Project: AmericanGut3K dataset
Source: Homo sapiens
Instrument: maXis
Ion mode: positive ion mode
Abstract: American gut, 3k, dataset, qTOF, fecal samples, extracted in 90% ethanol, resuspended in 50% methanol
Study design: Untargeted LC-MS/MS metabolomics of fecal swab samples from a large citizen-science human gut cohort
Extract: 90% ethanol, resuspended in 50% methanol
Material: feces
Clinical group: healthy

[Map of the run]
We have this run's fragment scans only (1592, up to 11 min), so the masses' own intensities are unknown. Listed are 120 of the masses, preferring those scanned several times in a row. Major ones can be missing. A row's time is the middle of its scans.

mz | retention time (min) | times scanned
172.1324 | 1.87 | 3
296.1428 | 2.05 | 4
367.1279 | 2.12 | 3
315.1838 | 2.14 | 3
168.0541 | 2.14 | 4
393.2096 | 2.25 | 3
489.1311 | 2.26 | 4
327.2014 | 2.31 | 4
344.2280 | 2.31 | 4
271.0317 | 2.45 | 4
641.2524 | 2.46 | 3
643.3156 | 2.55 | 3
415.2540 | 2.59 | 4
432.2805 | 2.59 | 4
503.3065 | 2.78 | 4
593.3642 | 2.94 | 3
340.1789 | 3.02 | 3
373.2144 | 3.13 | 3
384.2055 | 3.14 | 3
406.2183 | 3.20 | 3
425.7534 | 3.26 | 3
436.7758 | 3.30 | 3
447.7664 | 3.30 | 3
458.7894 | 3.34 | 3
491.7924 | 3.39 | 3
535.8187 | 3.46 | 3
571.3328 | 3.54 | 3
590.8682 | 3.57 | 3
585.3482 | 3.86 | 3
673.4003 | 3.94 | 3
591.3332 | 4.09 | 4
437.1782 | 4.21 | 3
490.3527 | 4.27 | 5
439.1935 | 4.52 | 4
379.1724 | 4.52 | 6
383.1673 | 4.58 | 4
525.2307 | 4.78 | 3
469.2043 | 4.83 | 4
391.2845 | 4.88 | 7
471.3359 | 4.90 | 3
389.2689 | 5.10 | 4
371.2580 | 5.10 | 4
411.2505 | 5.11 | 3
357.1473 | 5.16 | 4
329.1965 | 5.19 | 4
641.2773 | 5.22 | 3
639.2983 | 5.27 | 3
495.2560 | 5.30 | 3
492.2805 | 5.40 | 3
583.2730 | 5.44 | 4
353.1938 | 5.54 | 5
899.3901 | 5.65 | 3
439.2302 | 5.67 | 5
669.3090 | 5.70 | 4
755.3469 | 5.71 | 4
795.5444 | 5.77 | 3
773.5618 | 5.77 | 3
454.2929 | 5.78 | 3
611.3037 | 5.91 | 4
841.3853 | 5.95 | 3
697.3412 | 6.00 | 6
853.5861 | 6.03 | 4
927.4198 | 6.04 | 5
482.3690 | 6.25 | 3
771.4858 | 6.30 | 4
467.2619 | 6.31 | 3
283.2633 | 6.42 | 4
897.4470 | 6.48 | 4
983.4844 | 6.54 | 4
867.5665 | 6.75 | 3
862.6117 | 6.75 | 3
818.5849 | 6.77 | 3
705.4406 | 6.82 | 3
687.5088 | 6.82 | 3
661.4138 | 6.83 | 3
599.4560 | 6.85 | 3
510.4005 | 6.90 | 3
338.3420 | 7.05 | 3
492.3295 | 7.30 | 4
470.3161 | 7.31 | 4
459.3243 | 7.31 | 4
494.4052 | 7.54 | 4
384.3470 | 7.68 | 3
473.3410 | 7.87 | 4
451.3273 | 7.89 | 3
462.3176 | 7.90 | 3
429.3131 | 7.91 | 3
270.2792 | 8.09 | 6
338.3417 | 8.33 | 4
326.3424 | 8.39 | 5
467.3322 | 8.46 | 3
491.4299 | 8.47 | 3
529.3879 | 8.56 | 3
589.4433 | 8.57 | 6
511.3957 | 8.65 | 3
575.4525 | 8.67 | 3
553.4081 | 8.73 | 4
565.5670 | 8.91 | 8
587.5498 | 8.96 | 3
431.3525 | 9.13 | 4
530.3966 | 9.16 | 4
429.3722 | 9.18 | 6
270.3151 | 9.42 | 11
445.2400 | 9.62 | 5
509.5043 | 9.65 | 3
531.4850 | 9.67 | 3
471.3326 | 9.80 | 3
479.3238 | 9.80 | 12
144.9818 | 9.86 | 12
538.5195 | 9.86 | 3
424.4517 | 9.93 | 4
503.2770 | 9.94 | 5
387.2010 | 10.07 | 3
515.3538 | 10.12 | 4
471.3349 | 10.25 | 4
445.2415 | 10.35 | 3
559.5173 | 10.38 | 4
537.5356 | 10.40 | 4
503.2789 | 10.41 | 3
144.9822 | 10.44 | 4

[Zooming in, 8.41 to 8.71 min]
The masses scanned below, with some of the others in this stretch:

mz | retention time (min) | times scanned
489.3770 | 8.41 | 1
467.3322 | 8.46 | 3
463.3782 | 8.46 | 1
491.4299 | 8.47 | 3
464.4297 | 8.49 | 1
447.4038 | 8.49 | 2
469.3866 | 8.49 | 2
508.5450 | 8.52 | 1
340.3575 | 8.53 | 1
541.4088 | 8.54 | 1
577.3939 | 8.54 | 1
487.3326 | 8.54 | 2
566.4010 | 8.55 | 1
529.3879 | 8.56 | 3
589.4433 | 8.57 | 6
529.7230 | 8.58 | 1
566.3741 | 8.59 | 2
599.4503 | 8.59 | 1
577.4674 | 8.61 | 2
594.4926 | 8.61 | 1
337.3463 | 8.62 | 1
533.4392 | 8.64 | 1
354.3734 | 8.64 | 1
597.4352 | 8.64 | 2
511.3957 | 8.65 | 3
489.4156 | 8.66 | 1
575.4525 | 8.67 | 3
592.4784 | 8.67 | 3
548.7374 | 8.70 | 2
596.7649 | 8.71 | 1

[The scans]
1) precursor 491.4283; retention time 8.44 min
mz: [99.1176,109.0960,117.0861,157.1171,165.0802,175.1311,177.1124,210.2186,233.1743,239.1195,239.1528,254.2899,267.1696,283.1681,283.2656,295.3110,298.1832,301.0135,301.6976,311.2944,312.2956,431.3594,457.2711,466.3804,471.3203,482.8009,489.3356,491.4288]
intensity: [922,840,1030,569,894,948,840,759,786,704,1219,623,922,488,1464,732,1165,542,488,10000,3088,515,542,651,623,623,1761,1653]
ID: Ion formula probably C28H59O6+. This scan alone may not settle the call. Much of the strong signal is not assigned to this ion.

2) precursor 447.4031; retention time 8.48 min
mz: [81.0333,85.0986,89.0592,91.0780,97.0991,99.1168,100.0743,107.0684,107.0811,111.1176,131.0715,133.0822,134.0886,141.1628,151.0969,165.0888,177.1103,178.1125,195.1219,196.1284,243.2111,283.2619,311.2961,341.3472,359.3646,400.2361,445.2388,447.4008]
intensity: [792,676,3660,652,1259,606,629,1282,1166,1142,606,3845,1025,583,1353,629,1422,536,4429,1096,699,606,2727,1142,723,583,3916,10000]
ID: Ion formula probably C26H55O5+.

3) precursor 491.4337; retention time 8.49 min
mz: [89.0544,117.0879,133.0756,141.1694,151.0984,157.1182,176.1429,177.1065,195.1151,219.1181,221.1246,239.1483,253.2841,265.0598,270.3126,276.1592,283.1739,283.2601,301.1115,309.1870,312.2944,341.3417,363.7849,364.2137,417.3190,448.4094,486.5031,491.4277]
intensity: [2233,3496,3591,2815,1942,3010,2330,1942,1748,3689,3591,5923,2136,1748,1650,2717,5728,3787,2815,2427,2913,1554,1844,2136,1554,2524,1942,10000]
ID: Ion formula probably C28H59O6+. This scan alone may not settle the call. Much of the strong signal is not assigned to this ion.

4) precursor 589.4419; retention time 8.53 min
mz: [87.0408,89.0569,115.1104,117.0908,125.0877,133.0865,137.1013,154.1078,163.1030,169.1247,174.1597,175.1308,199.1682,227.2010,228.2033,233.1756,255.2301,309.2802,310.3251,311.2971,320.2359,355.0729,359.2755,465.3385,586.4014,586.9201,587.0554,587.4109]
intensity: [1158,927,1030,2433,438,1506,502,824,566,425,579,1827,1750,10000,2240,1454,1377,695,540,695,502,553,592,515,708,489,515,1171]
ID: Ion formula probably C36H61O6+. This scan alone may not settle the call.
Fragment ions:
- 255.2301 C16H31O2+
- 233.1756 C12H25O4+
- 227.2010 C14H27O2+
- 199.1682 C12H23O2+
- 117.0908 C6H13O2+

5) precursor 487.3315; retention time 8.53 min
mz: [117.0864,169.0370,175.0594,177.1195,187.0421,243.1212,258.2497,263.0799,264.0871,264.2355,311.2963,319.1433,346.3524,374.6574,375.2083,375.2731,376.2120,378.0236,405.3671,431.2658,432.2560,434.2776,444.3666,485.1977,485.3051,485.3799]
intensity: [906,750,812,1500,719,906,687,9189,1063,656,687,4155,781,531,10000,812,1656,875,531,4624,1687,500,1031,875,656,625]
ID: The ion is C30H48O3P+. This scan alone may not settle the call.

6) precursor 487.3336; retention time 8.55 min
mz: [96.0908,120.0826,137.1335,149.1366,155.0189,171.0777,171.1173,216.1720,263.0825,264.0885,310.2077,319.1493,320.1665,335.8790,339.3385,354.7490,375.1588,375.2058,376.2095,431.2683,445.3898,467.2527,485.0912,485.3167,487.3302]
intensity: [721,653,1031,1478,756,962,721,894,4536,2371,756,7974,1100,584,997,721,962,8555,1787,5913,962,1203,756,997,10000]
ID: The ion is C30H48O3P+. This scan alone may not settle the call.

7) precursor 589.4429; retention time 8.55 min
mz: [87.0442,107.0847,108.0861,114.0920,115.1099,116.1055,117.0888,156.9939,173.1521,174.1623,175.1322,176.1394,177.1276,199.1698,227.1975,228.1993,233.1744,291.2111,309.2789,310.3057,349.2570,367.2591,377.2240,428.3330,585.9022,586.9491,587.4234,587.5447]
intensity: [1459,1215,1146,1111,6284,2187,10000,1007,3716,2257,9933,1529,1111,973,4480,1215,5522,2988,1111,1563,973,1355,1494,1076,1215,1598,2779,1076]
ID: Ion formula probably C36H61O6+. This scan alone may not settle the call.

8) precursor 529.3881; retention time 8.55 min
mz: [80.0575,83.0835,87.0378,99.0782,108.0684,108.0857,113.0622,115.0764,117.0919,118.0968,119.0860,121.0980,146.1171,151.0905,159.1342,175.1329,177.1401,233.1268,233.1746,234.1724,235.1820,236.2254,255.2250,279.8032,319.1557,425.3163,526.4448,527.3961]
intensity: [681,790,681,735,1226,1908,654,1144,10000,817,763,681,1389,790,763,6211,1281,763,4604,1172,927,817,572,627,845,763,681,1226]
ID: Ion formula probably C33H53O5+. This scan alone may not settle the call.

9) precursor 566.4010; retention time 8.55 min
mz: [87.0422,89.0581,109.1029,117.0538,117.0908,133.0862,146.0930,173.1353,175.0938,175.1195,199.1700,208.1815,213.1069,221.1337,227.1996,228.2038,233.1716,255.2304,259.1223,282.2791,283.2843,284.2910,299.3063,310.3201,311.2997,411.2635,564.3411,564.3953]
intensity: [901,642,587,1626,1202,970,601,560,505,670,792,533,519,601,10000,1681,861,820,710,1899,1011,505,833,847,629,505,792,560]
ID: Low-mass fragments fit 133.0862 C6H13O3+, 117.0538 C5H9O3+. No formula scored well. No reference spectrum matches.

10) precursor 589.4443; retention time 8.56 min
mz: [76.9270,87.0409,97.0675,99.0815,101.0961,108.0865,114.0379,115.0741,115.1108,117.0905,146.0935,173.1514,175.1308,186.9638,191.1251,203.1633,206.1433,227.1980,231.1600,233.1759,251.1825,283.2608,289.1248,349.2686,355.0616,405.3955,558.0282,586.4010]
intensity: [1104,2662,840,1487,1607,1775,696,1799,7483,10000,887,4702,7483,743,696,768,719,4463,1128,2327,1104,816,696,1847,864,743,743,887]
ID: Ion formula probably C36H61O6+. This scan alone may not settle the call.

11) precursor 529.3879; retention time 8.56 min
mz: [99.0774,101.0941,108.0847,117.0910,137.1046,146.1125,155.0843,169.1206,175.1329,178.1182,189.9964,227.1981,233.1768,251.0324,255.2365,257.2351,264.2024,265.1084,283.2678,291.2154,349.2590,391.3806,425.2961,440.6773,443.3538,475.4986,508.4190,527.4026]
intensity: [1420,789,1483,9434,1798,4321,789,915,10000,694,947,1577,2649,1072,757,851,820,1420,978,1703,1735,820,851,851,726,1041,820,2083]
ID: Ion formula probably C33H53O5+. This scan alone may not settle the call.
Fragment ions:
- 443.3538 C29H47O3+ (C4H6O2 lost)
- 291.2154 C15H31O5+
- 175.1329 C9H19O3+
- 155.0843 C12H11+
- 117.0910 C6H13O2+

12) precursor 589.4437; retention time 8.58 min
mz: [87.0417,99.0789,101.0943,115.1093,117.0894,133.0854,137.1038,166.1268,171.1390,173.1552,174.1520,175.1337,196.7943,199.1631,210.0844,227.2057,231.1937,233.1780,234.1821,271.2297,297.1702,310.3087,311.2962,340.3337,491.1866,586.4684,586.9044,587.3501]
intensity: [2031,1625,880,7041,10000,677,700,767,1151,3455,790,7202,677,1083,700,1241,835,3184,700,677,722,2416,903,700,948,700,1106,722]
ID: Ion formula probably C36H61O6+. This scan alone may not settle the call. Much of the strong signal is not assigned to this ion.

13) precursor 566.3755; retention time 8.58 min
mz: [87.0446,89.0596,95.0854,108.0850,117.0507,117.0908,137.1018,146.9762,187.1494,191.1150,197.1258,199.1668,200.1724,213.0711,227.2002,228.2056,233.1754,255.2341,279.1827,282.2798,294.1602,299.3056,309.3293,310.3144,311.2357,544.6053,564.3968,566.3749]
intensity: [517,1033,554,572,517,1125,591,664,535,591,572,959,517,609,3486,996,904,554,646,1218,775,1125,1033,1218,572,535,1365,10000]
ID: Low-mass fragments fit 95.0854 C7H11+, 89.0596 C4H9O2+, 87.0446 C4H7O2+. No formula scored well. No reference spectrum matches.

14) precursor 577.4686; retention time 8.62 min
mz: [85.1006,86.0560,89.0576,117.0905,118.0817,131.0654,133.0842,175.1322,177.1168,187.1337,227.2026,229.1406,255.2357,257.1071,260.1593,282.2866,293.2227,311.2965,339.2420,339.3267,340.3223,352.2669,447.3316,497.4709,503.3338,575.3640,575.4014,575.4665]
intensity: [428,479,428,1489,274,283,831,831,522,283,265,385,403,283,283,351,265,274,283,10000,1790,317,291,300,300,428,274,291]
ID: Ion formula probably C32H65O8+. This scan alone may not settle the call.
Possible structures for C32H64O8 [M+H]+ (probability):
- CCCCCCCCCCCCCCCCCC(=O)OCCCCOCCOCCOCCOCCOCCO, p=0.10
- CCCCCCCCC=CCCCCCCCCOCCOCCOCCOCCOCCOCCOCCO, p=0.03
- none of these, p=0.87
Fragment ions:
- 339.3267 C22H43O2+
- 175.1322 C9H19O3+
- 117.0905 C6H13O2+
- 85.1006 C6H13+

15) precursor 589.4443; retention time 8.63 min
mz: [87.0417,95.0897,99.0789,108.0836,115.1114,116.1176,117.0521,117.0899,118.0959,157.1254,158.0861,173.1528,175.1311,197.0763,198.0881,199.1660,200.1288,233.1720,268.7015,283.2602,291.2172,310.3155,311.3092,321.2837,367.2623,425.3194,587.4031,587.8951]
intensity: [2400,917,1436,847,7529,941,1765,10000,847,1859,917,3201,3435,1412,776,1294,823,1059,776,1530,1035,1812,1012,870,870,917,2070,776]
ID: Ion formula probably C36H61O6+. This scan alone may not settle the call.
Fragment ions:
- 291.2172 C15H31O5+
- 173.1528 C10H21O2+
- 117.0899 C6H13O2+
- 115.1114 C7H15O+

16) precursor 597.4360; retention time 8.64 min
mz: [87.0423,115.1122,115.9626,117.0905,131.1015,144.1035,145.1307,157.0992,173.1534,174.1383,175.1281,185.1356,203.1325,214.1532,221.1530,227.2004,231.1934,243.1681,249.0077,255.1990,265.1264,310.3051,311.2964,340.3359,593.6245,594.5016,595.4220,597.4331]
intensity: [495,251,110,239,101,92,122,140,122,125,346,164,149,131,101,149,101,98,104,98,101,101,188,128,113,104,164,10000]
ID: Ion formula probably C32H62NaO8+. Another ion of the same compound would help confirm this.

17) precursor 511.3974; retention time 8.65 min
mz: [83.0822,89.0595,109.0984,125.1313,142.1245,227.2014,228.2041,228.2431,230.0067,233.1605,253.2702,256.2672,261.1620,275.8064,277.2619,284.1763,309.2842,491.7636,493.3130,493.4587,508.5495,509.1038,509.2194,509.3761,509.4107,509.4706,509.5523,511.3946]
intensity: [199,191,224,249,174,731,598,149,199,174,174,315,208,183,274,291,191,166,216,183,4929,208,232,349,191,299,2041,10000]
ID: Ion formula probably C28H56NaO6+. This scan alone may not settle the call.

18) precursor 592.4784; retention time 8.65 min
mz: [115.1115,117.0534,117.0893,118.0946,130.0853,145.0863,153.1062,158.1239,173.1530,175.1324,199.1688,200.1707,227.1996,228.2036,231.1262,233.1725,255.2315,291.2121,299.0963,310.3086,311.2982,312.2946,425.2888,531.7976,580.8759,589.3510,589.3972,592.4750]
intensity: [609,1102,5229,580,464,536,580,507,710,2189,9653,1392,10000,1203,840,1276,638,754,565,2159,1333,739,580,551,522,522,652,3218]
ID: Ion formula probably C32H66NO8+. Another ion of the same compound would help confirm this.
Fragment ions:
- 592.4750 precursor
- 310.3086 C20H40NO+
- 255.2315 C16H31O2+
- 227.1996 C14H27O2+
- 199.1688 C12H23O2+
- 175.1324 C9H19O3+
- 173.1530 C10H21O2+
- 145.0863 C7H13O3+
- 117.0534 C5H9O3+
- 115.1115 C7H15O+

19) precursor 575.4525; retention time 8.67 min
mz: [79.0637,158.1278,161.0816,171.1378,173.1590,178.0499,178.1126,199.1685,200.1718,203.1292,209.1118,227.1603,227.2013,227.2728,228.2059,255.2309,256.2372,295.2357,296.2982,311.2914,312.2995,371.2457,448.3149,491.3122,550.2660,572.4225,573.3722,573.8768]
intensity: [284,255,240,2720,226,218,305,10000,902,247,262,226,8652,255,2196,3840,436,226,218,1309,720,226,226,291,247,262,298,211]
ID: Ion formula probably C32H63O8+.
Possible structures for C32H62O8 [M+H]+ (probability):
- CCCCCCCCCCCCCC(=O)OCCOCCOCCOCCOCCOC(=O)CCCCCCC (in silico), p=0.16
- none of these, p=0.84
Fragment ions:
- 255.2309 C16H31O2+
- 227.2013 C14H27O2+
- 199.1685 C12H23O2+
- 171.1378 C10H19O2+

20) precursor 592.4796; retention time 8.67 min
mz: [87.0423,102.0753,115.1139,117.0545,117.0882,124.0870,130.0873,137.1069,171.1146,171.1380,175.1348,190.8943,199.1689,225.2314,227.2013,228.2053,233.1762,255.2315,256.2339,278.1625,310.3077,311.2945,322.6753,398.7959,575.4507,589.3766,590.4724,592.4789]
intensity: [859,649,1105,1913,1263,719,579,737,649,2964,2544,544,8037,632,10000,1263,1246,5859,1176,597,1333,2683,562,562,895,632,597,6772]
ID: Ion formula probably C32H66NO8+. This scan alone may not settle the call.
Fragment ions:
- 575.4507 C32H63O8+ (NH3 lost)
- 311.2945 C20H39O2+
- 255.2315 C16H31O2+
- 233.1762 C15H23NO+•
- 227.2013 C14H27O2+
- 199.1689 C12H23O2+
- 175.1348 C12H17N+•
- 171.1380 C10H19O2+
- 117.0545 C5H9O3+

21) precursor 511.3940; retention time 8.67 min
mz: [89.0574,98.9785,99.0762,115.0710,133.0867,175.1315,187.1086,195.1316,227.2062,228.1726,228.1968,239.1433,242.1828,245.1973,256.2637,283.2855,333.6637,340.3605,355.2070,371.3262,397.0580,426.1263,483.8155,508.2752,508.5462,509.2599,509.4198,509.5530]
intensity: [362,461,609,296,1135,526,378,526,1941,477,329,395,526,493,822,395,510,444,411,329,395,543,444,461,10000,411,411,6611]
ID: Ion formula probably C28H56NaO6+. This scan alone may not settle the call. Much of the strong signal is not assigned to this ion.

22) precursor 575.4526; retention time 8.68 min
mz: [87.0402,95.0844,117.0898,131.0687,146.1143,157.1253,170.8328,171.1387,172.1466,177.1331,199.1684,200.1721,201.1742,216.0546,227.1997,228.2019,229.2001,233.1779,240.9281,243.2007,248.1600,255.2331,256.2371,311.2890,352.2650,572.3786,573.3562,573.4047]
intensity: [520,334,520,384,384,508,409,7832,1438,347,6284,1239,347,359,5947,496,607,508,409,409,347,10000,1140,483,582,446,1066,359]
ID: The ion is C32H63O8+. This scan alone may not settle the call.

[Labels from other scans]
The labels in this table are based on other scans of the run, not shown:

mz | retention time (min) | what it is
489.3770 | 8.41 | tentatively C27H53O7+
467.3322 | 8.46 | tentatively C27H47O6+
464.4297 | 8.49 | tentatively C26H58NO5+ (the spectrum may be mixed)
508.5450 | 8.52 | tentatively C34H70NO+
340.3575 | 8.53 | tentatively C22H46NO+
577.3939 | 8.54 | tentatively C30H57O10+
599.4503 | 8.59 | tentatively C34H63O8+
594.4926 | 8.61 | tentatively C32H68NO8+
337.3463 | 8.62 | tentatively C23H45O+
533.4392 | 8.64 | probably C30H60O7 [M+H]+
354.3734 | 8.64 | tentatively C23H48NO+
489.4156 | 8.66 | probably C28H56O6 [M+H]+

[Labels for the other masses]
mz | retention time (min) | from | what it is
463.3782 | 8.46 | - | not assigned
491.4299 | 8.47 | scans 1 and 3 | tentatively C28H59O6+ (the spectrum may be mixed)
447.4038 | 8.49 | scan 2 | tentatively C26H55O5+
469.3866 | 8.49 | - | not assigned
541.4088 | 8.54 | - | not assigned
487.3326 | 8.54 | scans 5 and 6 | probably C30H48O3P+
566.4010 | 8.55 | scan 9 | not assigned
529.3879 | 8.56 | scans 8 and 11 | tentatively C33H53O5+
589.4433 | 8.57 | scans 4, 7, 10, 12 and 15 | tentatively C36H61O6+
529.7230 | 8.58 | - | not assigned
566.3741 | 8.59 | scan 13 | not assigned
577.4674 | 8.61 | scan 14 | tentatively C32H65O8+
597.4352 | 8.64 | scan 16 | tentatively C32H62NaO8+
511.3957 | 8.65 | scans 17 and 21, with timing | probably [M+Na]+ of the molecule that gives 489.4156 (C28H56O6)
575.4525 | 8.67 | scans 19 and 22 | tentatively C32H63O8+
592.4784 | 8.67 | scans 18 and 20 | tentatively C32H66NO8+
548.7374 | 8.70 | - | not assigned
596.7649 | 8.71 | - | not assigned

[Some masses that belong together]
- At 8.66 min, 2 masses probably come from one molecule, C28H56O6: 489.4156 [M+H]+ and 511.3957 [M+Na]+.